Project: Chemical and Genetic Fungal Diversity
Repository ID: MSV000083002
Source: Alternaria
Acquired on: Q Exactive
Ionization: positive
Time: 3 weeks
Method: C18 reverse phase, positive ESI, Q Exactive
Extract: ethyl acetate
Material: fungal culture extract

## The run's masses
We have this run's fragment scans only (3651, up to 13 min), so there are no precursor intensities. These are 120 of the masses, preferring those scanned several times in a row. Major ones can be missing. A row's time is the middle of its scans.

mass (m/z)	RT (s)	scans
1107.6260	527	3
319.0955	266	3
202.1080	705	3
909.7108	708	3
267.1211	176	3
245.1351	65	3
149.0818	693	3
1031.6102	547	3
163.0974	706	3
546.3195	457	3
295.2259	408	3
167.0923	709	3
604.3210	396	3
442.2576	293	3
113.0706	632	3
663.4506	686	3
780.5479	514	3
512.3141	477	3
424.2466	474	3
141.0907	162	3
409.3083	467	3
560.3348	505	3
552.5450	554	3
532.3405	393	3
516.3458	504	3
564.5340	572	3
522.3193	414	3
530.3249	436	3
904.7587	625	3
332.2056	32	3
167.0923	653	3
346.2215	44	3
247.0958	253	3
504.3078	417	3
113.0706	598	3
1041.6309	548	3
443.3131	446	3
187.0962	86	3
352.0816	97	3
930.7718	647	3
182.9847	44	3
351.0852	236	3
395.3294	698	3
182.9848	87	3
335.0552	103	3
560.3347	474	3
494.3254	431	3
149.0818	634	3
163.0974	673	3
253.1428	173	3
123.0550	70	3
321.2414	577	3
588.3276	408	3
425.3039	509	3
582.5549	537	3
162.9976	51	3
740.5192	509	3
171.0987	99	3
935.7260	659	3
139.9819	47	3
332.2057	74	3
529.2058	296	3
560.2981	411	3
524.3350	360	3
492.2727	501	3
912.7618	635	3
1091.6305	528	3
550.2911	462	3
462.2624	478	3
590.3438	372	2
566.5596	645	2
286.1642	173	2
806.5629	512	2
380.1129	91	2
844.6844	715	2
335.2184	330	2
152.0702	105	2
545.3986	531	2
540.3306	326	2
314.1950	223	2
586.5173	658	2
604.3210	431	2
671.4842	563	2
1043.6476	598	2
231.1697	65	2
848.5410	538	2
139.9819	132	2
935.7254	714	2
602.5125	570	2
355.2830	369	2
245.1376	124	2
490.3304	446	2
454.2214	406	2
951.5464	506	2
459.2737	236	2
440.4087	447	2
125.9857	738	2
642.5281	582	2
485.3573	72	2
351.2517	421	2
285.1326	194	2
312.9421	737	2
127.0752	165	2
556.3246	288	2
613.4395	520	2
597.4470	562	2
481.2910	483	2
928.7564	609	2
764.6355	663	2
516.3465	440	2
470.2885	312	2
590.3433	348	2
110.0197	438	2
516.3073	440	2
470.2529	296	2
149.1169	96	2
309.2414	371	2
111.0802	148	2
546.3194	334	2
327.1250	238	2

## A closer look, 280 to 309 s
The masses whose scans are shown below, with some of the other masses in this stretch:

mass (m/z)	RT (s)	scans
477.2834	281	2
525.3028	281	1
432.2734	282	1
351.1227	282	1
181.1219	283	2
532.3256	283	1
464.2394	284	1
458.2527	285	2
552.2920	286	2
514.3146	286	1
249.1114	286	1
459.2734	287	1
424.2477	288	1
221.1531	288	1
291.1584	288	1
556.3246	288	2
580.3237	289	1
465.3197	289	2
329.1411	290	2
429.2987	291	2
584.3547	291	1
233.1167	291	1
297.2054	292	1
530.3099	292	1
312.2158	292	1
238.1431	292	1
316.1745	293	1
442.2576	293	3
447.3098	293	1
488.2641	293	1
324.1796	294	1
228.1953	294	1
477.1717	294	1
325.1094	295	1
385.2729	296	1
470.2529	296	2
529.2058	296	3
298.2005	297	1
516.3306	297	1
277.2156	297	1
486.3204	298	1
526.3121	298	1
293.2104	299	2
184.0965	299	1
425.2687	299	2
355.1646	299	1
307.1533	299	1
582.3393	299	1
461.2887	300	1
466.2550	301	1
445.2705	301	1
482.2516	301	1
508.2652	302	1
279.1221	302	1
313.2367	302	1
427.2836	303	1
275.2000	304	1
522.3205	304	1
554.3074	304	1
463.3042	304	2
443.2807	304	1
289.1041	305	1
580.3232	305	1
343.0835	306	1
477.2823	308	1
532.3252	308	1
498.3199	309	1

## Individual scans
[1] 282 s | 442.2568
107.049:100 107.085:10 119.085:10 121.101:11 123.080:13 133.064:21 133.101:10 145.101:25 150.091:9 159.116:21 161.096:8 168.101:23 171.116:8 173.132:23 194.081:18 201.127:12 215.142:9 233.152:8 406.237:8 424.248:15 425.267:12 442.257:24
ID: Composition C26H36NO5+; not identified further. Estimated probability 0.98.
Peak formulas, by exact mass:
- 442.257: C26H36NO5+ precursor
- 424.248: C26H34NO4+ (loss of H2O)
- 406.237: C26H32NO3+ (loss of 2 H2O)
- 215.142: C15H19O+
- 201.127: C14H17O+
- 194.081: C10H12NO3+
- 173.132: C13H17+
- 171.116: C13H15+
- 168.101: C9H14NO2+
- 161.096: C11H13O+
- 159.116: C12H15+
- 150.091: C9H12NO+
- 145.101: C11H13+
- 133.064: C9H9O+
- 123.080: C8H11O+
- 119.085: C9H11+
- 107.085: C8H11+
- 107.049: C7H7O+

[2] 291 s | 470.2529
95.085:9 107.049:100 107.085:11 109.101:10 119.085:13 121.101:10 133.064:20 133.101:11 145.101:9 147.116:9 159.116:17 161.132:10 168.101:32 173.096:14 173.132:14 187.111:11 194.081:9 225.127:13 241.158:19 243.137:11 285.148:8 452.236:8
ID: Tentative formulas, best first: C27H36NO6+, score 0.67. Assuming C27H36NO6+: assigned ions: 285.148 C18H21O3+, 243.137 C16H19O2+, 241.158 C17H21O+, 225.127 C16H17O+, 194.081 C10H12NO3+, 187.111 C13H15O+, 173.132 C13H17+, 173.096 C12H13O+, 168.101 C9H14NO2+, 161.132 C12H17+, 159.116 C12H15+, 145.101 C11H13+, 133.064 C9H9O+, 119.085 C9H11+, 109.101 C8H13+, 107.085 C8H11+, 107.049 C7H7O+, 95.085 C7H11+. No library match.

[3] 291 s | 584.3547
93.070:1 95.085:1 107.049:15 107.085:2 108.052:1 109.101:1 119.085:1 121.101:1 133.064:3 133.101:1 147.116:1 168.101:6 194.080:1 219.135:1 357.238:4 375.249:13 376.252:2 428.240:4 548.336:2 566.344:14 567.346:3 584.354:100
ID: Losses from the precursor: H2O to 566.344. By mass alone: 119.085 C9H11+, 109.101 C8H13+, 107.085 C8H11+, 107.049 C7H7O+, 95.085 C7H11+, 93.070 C7H9+. No confident formula. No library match.

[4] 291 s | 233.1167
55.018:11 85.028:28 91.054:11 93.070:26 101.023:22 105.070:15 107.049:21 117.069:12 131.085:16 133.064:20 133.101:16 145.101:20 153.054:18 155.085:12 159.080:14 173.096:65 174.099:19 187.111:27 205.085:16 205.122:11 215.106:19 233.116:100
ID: Composition C14H17O3+; not identified further. Estimated probability 1.00.
Peak formulas, by exact mass:
- 233.116: C14H17O3+ precursor
- 215.106: C14H15O2+ (loss of H2O)
- 205.122: C13H17O2+ (loss of CO)
- 205.085: C12H13O3+ (loss of C2H4)
- 187.111: C13H15O+ (loss of CH2O2)
- 173.096: C12H13O+ (loss of C2H4O2)
- 159.080: C11H11O+ (loss of C3H6O2)
- 155.085: C12H11+ (loss of C2H6O3)
- 153.054: C8H9O3+ (loss of C6H8)
- 145.101: C11H13+ (loss of C3H4O3)
- 133.064: C9H9O+
- 131.085: C10H11+
- 117.069: C9H9+
- 107.049: C7H7O+
- 105.070: C8H9+
- 101.023: C4H5O3+
- 93.070: C7H9+
- 91.054: C7H7+
- 85.028: C4H5O2+
- 55.018: C3H3O+

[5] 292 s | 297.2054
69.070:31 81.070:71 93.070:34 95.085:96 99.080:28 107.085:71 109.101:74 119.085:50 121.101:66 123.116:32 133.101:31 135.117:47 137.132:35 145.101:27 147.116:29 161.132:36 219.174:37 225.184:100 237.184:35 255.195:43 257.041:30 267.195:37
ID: Composition C17H29O4+; not identified further. Estimated probability 0.96.
Peak formulas, by exact mass:
- 267.195: C16H27O3+ (loss of CH2O)
- 255.195: C15H27O3+ (loss of C2H2O)
- 237.184: C15H25O2+ (loss of C2H4O2)
- 225.184: C14H25O2+ (loss of C3H4O2)
- 219.174: C15H23O+ (loss of C2H6O3)
- 161.132: C12H17+
- 145.101: C11H13+
- 137.132: C10H17+
- 135.117: C10H15+
- 123.116: C9H15+
- 119.085: C9H11+
- 109.101: C8H13+
- 107.085: C8H11+
- 99.080: C6H11O+
- 95.085: C7H11+
- 93.070: C7H9+
- 81.070: C6H9+
- 69.070: C5H9+

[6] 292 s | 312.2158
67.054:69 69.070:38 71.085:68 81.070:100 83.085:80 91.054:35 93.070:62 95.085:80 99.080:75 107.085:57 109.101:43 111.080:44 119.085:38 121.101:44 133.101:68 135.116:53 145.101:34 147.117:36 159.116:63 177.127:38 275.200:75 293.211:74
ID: C17H30NO4+; most likely C17H26O4 as [M+NH4]+. No structure assigned. Estimated probability 0.78.
Peak formulas, by exact mass:
- 177.127: C12H17O+
- 159.116: C12H15+
- 145.101: C11H13+
- 135.116: C10H15+
- 119.085: C9H11+
- 111.080: C7H11O+
- 109.101: C8H13+
- 107.085: C8H11+
- 99.080: C6H11O+
- 95.085: C7H11+
- 93.070: C7H9+
- 91.054: C7H7+
- 83.085: C6H11+
- 81.070: C6H9+
- 71.085: C5H11+
- 69.070: C5H9+
- 67.054: C5H7+

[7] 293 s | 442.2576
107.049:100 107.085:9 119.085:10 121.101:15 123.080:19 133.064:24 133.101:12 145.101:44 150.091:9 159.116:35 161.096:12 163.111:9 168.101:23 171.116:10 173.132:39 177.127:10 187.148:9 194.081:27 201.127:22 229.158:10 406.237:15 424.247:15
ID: Composition C26H36NO5+; not identified further. Estimated probability 0.98.
Peak formulas, by exact mass:
- 424.247: C26H34NO4+ (loss of H2O)
- 406.237: C26H32NO3+ (loss of 2 H2O)
- 229.158: C16H21O+
- 201.127: C14H17O+
- 194.081: C10H12NO3+
- 187.148: C14H19+
- 177.127: C12H17O+
- 173.132: C13H17+
- 171.116: C13H15+
- 168.101: C9H14NO2+
- 163.111: C11H15O+
- 161.096: C11H13O+
- 159.116: C12H15+
- 150.091: C9H12NO+
- 145.101: C11H13+
- 133.064: C9H9O+
- 123.080: C8H11O+
- 119.085: C9H11+
- 107.085: C8H11+
- 107.049: C7H7O+

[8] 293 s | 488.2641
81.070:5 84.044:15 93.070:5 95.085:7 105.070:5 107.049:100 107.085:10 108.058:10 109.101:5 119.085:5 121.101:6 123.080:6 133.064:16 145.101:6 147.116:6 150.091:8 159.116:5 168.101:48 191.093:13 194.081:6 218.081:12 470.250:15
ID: Tentative formulas, best first: C27H38NO7+, score 0.62. Assuming C27H38NO7+: assigned product ions: 218.081 C12H12NO3+, 194.081 C10H12NO3+, 168.101 C9H14NO2+, 159.116 C12H15+, 150.091 C9H12NO+, 145.101 C11H13+, 133.064 C9H9O+, 123.080 C8H11O+, 119.085 C9H11+, 109.101 C8H13+, 107.085 C8H11+, 107.049 C7H7O+, 105.070 C8H9+, 95.085 C7H11+, 93.070 C7H9+, 84.044 C4H6NO+, 81.070 C6H9+. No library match.

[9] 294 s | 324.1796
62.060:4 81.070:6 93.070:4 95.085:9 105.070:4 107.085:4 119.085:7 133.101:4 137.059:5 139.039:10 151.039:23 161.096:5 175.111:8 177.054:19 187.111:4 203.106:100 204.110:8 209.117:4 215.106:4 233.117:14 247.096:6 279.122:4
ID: Composition C17H26NO5+; not identified further. Estimated probability 0.90.
Peak formulas, by exact mass:
- 247.096: C14H15O4+
- 233.117: C14H17O3+ (loss of C3H9NO2)
- 215.106: C14H15O2+
- 209.117: C12H17O3+
- 203.106: C13H15O2+
- 187.111: C13H15O+
- 177.054: C10H9O3+
- 175.111: C12H15O+
- 161.096: C11H13O+
- 151.039: C8H7O3+
- 139.039: C7H7O3+
- 137.059: C8H9O2+
- 119.085: C9H11+
- 105.070: C8H9+
- 95.085: C7H11+
- 93.070: C7H9+
- 81.070: C6H9+
- 62.060: C2H8NO+

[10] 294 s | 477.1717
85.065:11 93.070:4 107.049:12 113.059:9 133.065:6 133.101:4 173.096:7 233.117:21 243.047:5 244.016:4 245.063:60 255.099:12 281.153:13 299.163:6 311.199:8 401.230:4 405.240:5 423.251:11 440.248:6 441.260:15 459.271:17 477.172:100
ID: C22H30NaO10+; most likely C22H30O10 as [M+Na]+. No structure assigned. Estimated probability 0.98.
Peak formulas, by exact mass:
- 477.172: C22H30NaO10+ precursor
- 299.163: C19H23O3+
- 281.153: C19H21O2+
- 255.099: C14H16NaO3+
- 245.063: C8H14NaO7+
- 243.047: C8H12NaO7+
- 233.117: C14H17O3+
- 173.096: C12H13O+
- 133.065: C9H9O+
- 113.059: C6H9O2+
- 107.049: C7H7O+
- 93.070: C7H9+
- 85.065: C5H9O+

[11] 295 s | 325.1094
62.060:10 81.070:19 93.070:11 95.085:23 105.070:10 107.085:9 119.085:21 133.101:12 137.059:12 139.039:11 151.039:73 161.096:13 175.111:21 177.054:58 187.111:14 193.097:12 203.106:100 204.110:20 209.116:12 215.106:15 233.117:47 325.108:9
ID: Best ion formula, uncertain: C16H21O5S+. Estimated probability 0.81.
Peak formulas, by exact mass:
- 325.108: C16H21O5S+ precursor
- 233.117: C14H17O3+ (loss of C2H4O2S)
- 215.106: C14H15O2+
- 209.116: C12H17O3+
- 203.106: C13H15O2+
- 187.111: C13H15O+
- 177.054: C10H9O3+
- 175.111: C12H15O+
- 161.096: C11H13O+
- 151.039: C8H7O3+
- 139.039: C7H7O3+
- 137.059: C8H9O2+
- 119.085: C9H11+
- 107.085: C8H11+
- 105.070: C8H9+
- 95.085: C7H11+
- 93.070: C7H9+
- 81.070: C6H9+

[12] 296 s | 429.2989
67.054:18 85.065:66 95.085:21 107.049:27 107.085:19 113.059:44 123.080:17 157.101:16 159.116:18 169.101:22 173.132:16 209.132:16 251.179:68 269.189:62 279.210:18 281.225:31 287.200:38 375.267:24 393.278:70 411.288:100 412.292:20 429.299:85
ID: Composition C27H41O4+; not identified further. Estimated probability 1.00.
Peak formulas, by exact mass:
- 429.299: C27H41O4+ precursor
- 411.288: C27H39O3+ (loss of H2O)
- 393.278: C27H37O2+ (loss of 2 H2O)
- 375.267: C27H35O+ (loss of 3 H2O)
- 287.200: C19H27O2+
- 281.225: C21H29+
- 279.210: C21H27+
- 269.189: C19H25O+
- 251.179: C19H23+
- 209.132: C16H17+
- 173.132: C13H17+
- 169.101: C13H13+
- 159.116: C12H15+
- 157.101: C12H13+
- 123.080: C8H11O+
- 113.059: C6H9O2+
- 107.085: C8H11+
- 107.049: C7H7O+
- 95.085: C7H11+
- 85.065: C5H9O+
- 67.054: C5H7+

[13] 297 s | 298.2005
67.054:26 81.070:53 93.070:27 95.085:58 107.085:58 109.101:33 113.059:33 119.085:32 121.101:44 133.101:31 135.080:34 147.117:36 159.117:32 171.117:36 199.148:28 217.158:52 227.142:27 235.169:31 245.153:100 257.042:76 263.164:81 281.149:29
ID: Best ion formula, uncertain: C16H28NO4+. Estimated probability 0.86.
Peak formulas, by exact mass:
- 263.164: C16H23O3+ (loss of H2O + NH3)
- 245.153: C16H21O2+ (loss of 2 H2O + NH3)
- 235.169: C15H23O2+ (loss of CH5NO2)
- 227.142: C16H19O+
- 217.158: C15H21O+
- 199.148: C15H19+
- 171.117: C13H15+
- 159.117: C12H15+
- 135.080: C9H11O+
- 119.085: C9H11+
- 113.059: C6H9O2+
- 109.101: C8H13+
- 107.085: C8H11+
- 95.085: C7H11+
- 93.070: C7H9+
- 81.070: C6H9+
- 67.054: C5H7+

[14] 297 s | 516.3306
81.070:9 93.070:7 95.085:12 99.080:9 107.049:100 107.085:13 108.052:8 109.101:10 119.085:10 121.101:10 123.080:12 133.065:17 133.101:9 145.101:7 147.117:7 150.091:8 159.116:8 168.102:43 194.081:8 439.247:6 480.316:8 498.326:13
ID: C30H46NO6+; most likely C30H45NO6 as [M+H]+. No structure assigned. Estimated probability 0.85.
Peak formulas, by exact mass:
- 439.247: C27H35O5+
- 194.081: C10H12NO3+
- 168.102: C9H14NO2+
- 159.116: C12H15+
- 150.091: C9H12NO+
- 145.101: C11H13+
- 133.065: C9H9O+
- 123.080: C8H11O+
- 119.085: C9H11+
- 109.101: C8H13+
- 107.085: C8H11+
- 107.049: C7H7O+
- 99.080: C6H11O+
- 95.085: C7H11+
- 93.070: C7H9+
- 81.070: C6H9+

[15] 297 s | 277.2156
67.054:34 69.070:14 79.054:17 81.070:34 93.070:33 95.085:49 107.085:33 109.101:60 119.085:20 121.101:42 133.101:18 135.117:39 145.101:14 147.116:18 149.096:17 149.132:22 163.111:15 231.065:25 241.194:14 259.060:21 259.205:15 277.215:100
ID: Composition C18H29O2+; not identified further. Estimated probability 1.00. Class: Fatty Acyls.
Peak formulas, by exact mass:
- 277.215: C18H29O2+ precursor
- 259.205: C18H27O+ (loss of H2O)
- 241.194: C18H25+ (loss of 2 H2O)
- 163.111: C11H15O+
- 149.132: C11H17+
- 149.096: C10H13O+
- 145.101: C11H13+
- 135.117: C10H15+
- 119.085: C9H11+
- 109.101: C8H13+
- 107.085: C8H11+
- 95.085: C7H11+
- 93.070: C7H9+
- 81.070: C6H9+
- 79.054: C6H7+
- 69.070: C5H9+
- 67.054: C5H7+

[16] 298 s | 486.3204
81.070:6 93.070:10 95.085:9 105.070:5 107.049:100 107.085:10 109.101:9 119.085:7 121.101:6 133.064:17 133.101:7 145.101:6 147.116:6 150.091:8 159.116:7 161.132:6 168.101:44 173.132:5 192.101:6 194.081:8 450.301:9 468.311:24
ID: Composition C29H44NO5+; not identified further. Estimated probability 0.98.
Peak formulas, by exact mass:
- 468.311: C29H42NO4+ (loss of H2O)
- 194.081: C10H12NO3+
- 192.101: C11H14NO2+
- 173.132: C13H17+
- 168.101: C9H14NO2+
- 161.132: C12H17+
- 159.116: C12H15+
- 150.091: C9H12NO+
- 145.101: C11H13+
- 133.064: C9H9O+
- 119.085: C9H11+
- 109.101: C8H13+
- 107.085: C8H11+
- 107.049: C7H7O+
- 105.070: C8H9+
- 95.085: C7H11+
- 93.070: C7H9+
- 81.070: C6H9+

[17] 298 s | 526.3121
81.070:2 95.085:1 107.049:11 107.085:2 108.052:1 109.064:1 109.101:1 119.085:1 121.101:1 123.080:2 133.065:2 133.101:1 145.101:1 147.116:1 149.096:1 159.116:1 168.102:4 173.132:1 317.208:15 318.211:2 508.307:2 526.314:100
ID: By mass alone: 173.132 C13H17+, 159.116 C12H15+, 149.096 C10H13O+, 145.101 C11H13+, 123.080 C8H11O+, 119.085 C9H11+, 109.101 C8H13+, 109.064 C7H9O+, 107.085 C8H11+, 107.049 C7H7O+, 95.085 C7H11+, 81.070 C6H9+. No confident formula. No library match.

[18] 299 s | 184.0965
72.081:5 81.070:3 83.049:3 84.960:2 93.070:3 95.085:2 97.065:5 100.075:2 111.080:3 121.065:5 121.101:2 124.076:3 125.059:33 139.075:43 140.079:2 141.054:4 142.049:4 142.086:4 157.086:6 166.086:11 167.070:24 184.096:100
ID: C9H14NO3+; most likely C9H13NO3 as [M+H]+. No structure assigned. Estimated probability 0.91.
Peak formulas, by exact mass:
- 184.096: C9H14NO3+ precursor
- 167.070: C9H11O3+ (loss of NH3)
- 166.086: C9H12NO2+ (loss of H2O)
- 157.086: C8H13O3+ (loss of HCN)
- 142.086: C7H12NO2+ (loss of C2H2O)
- 142.049: C6H8NO3+ (loss of C3H6)
- 141.054: C7H9O3+ (loss of C2H5N)
- 139.075: C8H11O2+ (loss of CH3NO)
- 125.059: C7H9O2+ (loss of C2H5NO)
- 124.076: C7H10NO+ (loss of C2H4O2)
- 121.065: C8H9O+ (loss of CH5NO2)
- 111.080: C7H11O+ (loss of C2H3NO2)
- 100.075: C5H10NO+ (loss of C4H4O2)
- 97.065: C6H9O+ (loss of C3H5NO2)
- 95.085: C7H11+ (loss of C2H3NO3)
- 93.070: C7H9+ (loss of C2H5NO3)
- 83.049: C5H7O+
- 81.070: C6H9+
- 72.081: C4H10N+
Candidates for C9H13NO3 [M+H]+, with the chance of each:
- 3-Aipta, CC(=O)C1=C(O)C(C(C)C)NC1=O 0.15
- other 0.85

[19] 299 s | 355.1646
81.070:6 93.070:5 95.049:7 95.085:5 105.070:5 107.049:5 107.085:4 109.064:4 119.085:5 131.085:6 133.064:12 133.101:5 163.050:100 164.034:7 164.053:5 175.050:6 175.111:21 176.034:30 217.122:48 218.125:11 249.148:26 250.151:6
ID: Tentative formulas, best first: C20H23N2O4+, score 0.51. Top candidate: [M+H]+ of C20H22N2O4. Assuming C20H23N2O4+: fragment formulas: 217.122 C14H17O2+, 176.034 C9H6NO3+, 175.111 C12H15O+, 175.050 C9H7N2O2+, 164.034 C8H6NO3+, 163.050 C8H7N2O2+, 133.064 C9H9O+, 131.085 C10H11+, 119.085 C9H11+, 109.064 C7H9O+, 107.085 C8H11+, 107.049 C7H7O+, 105.070 C8H9+, 95.085 C7H11+, 95.049 C6H7O+, 93.070 C7H9+, 81.070 C6H9+. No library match.

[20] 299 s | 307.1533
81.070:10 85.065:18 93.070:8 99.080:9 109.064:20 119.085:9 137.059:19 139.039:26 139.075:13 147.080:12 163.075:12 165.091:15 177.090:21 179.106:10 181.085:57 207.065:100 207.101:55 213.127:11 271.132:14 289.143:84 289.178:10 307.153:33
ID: Composition C17H23O5+; not identified further. Estimated probability 1.00.
Peak formulas, by exact mass:
- 307.153: C17H23O5+ precursor
- 289.143: C17H21O4+ (loss of H2O)
- 271.132: C17H19O3+ (loss of 2 H2O)
- 213.127: C15H17O+ (loss of C2H6O4)
- 207.101: C12H15O3+
- 207.065: C11H11O4+
- 181.085: C10H13O3+
- 179.106: C11H15O2+
- 177.090: C11H13O2+
- 165.091: C10H13O2+
- 163.075: C10H11O2+
- 147.080: C10H11O+
- 139.075: C8H11O2+
- 139.039: C7H7O3+
- 137.059: C8H9O2+
- 119.085: C9H11+
- 109.064: C7H9O+
- 99.080: C6H11O+
- 93.070: C7H9+
- 85.065: C5H9O+
- 81.070: C6H9+

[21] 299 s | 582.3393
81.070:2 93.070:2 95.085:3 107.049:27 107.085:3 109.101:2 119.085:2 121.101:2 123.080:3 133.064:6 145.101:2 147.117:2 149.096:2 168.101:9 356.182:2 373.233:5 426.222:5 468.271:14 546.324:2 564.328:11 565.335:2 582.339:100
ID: Best ion formula, uncertain: C34H48NO7+. Estimated probability 0.77.
Peak formulas, by exact mass:
- 582.339: C34H48NO7+ precursor
- 564.328: C34H46NO6+ (loss of H2O)
- 168.101: C9H14NO2+
- 149.096: C10H13O+
- 145.101: C11H13+
- 133.064: C9H9O+
- 123.080: C8H11O+
- 119.085: C9H11+
- 109.101: C8H13+
- 107.085: C8H11+
- 107.049: C7H7O+
- 95.085: C7H11+
- 93.070: C7H9+
- 81.070: C6H9+

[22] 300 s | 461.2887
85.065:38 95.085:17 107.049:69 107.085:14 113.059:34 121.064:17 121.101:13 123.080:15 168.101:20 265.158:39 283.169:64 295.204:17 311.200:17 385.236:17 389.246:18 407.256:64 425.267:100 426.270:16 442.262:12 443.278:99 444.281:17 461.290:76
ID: Composition C27H41O6+; not identified further. Estimated probability 1.00.
Peak formulas, by exact mass:
- 461.290: C27H41O6+ precursor
- 443.278: C27H39O5+ (loss of H2O)
- 425.267: C27H37O4+ (loss of 2 H2O)
- 407.256: C27H35O3+ (loss of 3 H2O)
- 389.246: C27H33O2+
- 385.236: C24H33O4+ (loss of C3H8O2)
- 311.200: C21H27O2+
- 295.204: C21H27O+
- 283.169: C19H23O2+
- 123.080: C8H11O+
- 121.064: C8H9O+
- 113.059: C6H9O2+
- 107.085: C8H11+
- 107.049: C7H7O+
- 95.085: C7H11+
- 85.065: C5H9O+

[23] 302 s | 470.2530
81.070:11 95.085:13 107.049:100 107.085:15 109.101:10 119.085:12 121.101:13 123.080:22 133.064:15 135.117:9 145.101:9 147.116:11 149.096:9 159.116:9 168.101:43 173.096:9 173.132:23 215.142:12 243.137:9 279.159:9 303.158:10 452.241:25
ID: Precursor ion composition C27H36NO6+; no structure assigned.
Peak formulas, by exact mass:
- 452.241: C27H34NO5+ (loss of H2O)
- 303.158: C18H23O4+
- 279.159: C16H23O4+
- 243.137: C16H19O2+
- 215.142: C15H19O+
- 173.132: C13H17+
- 173.096: C12H13O+
- 168.101: C9H14NO2+
- 159.116: C12H15+
- 149.096: C10H13O+
- 145.101: C11H13+
- 135.117: C10H15+
- 133.064: C9H9O+
- 123.080: C8H11O+
- 119.085: C9H11+
- 109.101: C8H13+
- 107.085: C8H11+
- 107.049: C7H7O+
- 95.085: C7H11+
- 81.070: C6H9+

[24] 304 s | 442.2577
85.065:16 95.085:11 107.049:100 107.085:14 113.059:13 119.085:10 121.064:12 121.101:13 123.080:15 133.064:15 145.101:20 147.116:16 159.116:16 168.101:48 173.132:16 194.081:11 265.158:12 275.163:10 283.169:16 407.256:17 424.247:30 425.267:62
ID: Composition C26H36NO5+; not identified further. Estimated probability 0.98.
Peak formulas, by exact mass:
- 424.247: C26H34NO4+ (loss of H2O)
- 283.169: C19H23O2+
- 275.163: C17H23O3+
- 265.158: C19H21O+
- 194.081: C10H12NO3+
- 173.132: C13H17+
- 168.101: C9H14NO2+
- 159.116: C12H15+
- 145.101: C11H13+
- 133.064: C9H9O+
- 123.080: C8H11O+
- 121.064: C8H9O+
- 119.085: C9H11+
- 113.059: C6H9O2+
- 107.085: C8H11+
- 107.049: C7H7O+
- 95.085: C7H11+
- 85.065: C5H9O+

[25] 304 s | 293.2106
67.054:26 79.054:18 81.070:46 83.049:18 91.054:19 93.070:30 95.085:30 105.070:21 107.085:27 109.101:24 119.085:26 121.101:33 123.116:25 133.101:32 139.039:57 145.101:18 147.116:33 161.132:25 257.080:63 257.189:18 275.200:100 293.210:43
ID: Composition C18H29O3+; not identified further. Estimated probability 1.00.
Peak formulas, by exact mass:
- 293.210: C18H29O3+ precursor
- 275.200: C18H27O2+ (loss of H2O)
- 257.189: C18H25O+ (loss of 2 H2O)
- 161.132: C12H17+
- 145.101: C11H13+
- 139.039: C7H7O3+
- 123.116: C9H15+
- 119.085: C9H11+
- 109.101: C8H13+
- 107.085: C8H11+
- 105.070: C8H9+
- 95.085: C7H11+
- 93.070: C7H9+
- 91.054: C7H7+
- 83.049: C5H7O+
- 81.070: C6H9+
- 79.054: C6H7+
- 67.054: C5H7+

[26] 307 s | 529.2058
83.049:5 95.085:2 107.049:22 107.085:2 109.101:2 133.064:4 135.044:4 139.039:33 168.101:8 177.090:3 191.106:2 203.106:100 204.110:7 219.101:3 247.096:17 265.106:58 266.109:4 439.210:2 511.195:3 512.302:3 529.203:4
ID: Best ion formula, uncertain: C28H33O10+. This ion alone may not settle the call. Estimated probability 0.67.
Peak formulas, by exact mass:
- 529.203: C28H33O10+ precursor
- 265.106: C14H17O5+
- 247.096: C14H15O4+
- 203.106: C13H15O2+
- 139.039: C7H7O3+
- 107.049: C7H7O+
- 83.049: C5H7O+

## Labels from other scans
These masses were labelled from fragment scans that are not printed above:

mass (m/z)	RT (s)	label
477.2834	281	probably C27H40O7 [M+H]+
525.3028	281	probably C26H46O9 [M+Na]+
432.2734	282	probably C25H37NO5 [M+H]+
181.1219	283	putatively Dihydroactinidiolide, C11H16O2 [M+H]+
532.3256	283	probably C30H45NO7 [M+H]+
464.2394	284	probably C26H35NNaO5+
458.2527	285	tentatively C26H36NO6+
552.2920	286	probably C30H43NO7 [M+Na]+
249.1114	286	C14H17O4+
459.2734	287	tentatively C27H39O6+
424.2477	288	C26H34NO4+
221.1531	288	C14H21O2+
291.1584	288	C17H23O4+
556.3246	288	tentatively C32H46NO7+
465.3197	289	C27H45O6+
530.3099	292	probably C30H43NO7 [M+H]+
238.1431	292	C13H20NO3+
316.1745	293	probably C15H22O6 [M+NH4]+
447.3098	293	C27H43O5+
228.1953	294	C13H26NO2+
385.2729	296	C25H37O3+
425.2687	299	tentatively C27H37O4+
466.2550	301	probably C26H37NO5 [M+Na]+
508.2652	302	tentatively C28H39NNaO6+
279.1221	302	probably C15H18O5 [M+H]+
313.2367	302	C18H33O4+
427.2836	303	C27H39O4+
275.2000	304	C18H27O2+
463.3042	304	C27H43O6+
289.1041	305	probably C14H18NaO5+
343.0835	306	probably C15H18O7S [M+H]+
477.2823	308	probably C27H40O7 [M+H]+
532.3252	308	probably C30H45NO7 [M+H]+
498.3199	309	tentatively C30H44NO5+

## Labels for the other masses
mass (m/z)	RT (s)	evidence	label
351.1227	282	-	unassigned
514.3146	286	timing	probably [M+H-H2O]+ of the molecule that gives 532.3256 (C30H45NO7)
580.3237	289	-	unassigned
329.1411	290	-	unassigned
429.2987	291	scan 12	C27H41O4+
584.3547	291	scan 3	unassigned
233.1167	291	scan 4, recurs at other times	C14H17O3+ (perhaps background, or a peak's tail)
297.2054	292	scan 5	C17H29O4+
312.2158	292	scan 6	probably C17H26O4 [M+NH4]+
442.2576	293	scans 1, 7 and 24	C26H36NO5+
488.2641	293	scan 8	unassigned
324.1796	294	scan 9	C17H26NO5+
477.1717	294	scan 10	probably C22H30O10 [M+Na]+
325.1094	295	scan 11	tentatively C16H21O5S+
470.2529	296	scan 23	C27H36NO6+
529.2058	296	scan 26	tentatively C28H33O10+
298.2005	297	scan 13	tentatively C16H28NO4+
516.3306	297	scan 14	probably C30H45NO6 [M+H]+
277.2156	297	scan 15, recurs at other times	C18H29O2+ (perhaps background, or a peak's tail)
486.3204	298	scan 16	C29H44NO5+
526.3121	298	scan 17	unassigned
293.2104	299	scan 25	C18H29O3+
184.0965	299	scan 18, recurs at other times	probably C9H13NO3 [M+H]+ (perhaps background, or a peak's tail)
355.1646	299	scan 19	unassigned
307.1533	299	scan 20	C17H23O5+
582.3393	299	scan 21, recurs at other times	tentatively C34H48NO7+ (perhaps background, or a peak's tail)
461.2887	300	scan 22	C27H41O6+
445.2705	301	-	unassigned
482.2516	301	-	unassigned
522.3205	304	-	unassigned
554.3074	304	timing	probably [M+Na]+ of the molecule that gives 532.3252 (C30H45NO7)
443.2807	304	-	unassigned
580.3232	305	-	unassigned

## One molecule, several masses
- At 283 s, 2 masses probably come from one molecule, C30H45NO7: 532.3256 [M+H]+ and 514.3146 [M+H-H2O]+.
- At 308 s, 2 masses probably come from one molecule, C30H45NO7: 532.3252 [M+H]+ and 554.3074 [M+Na]+.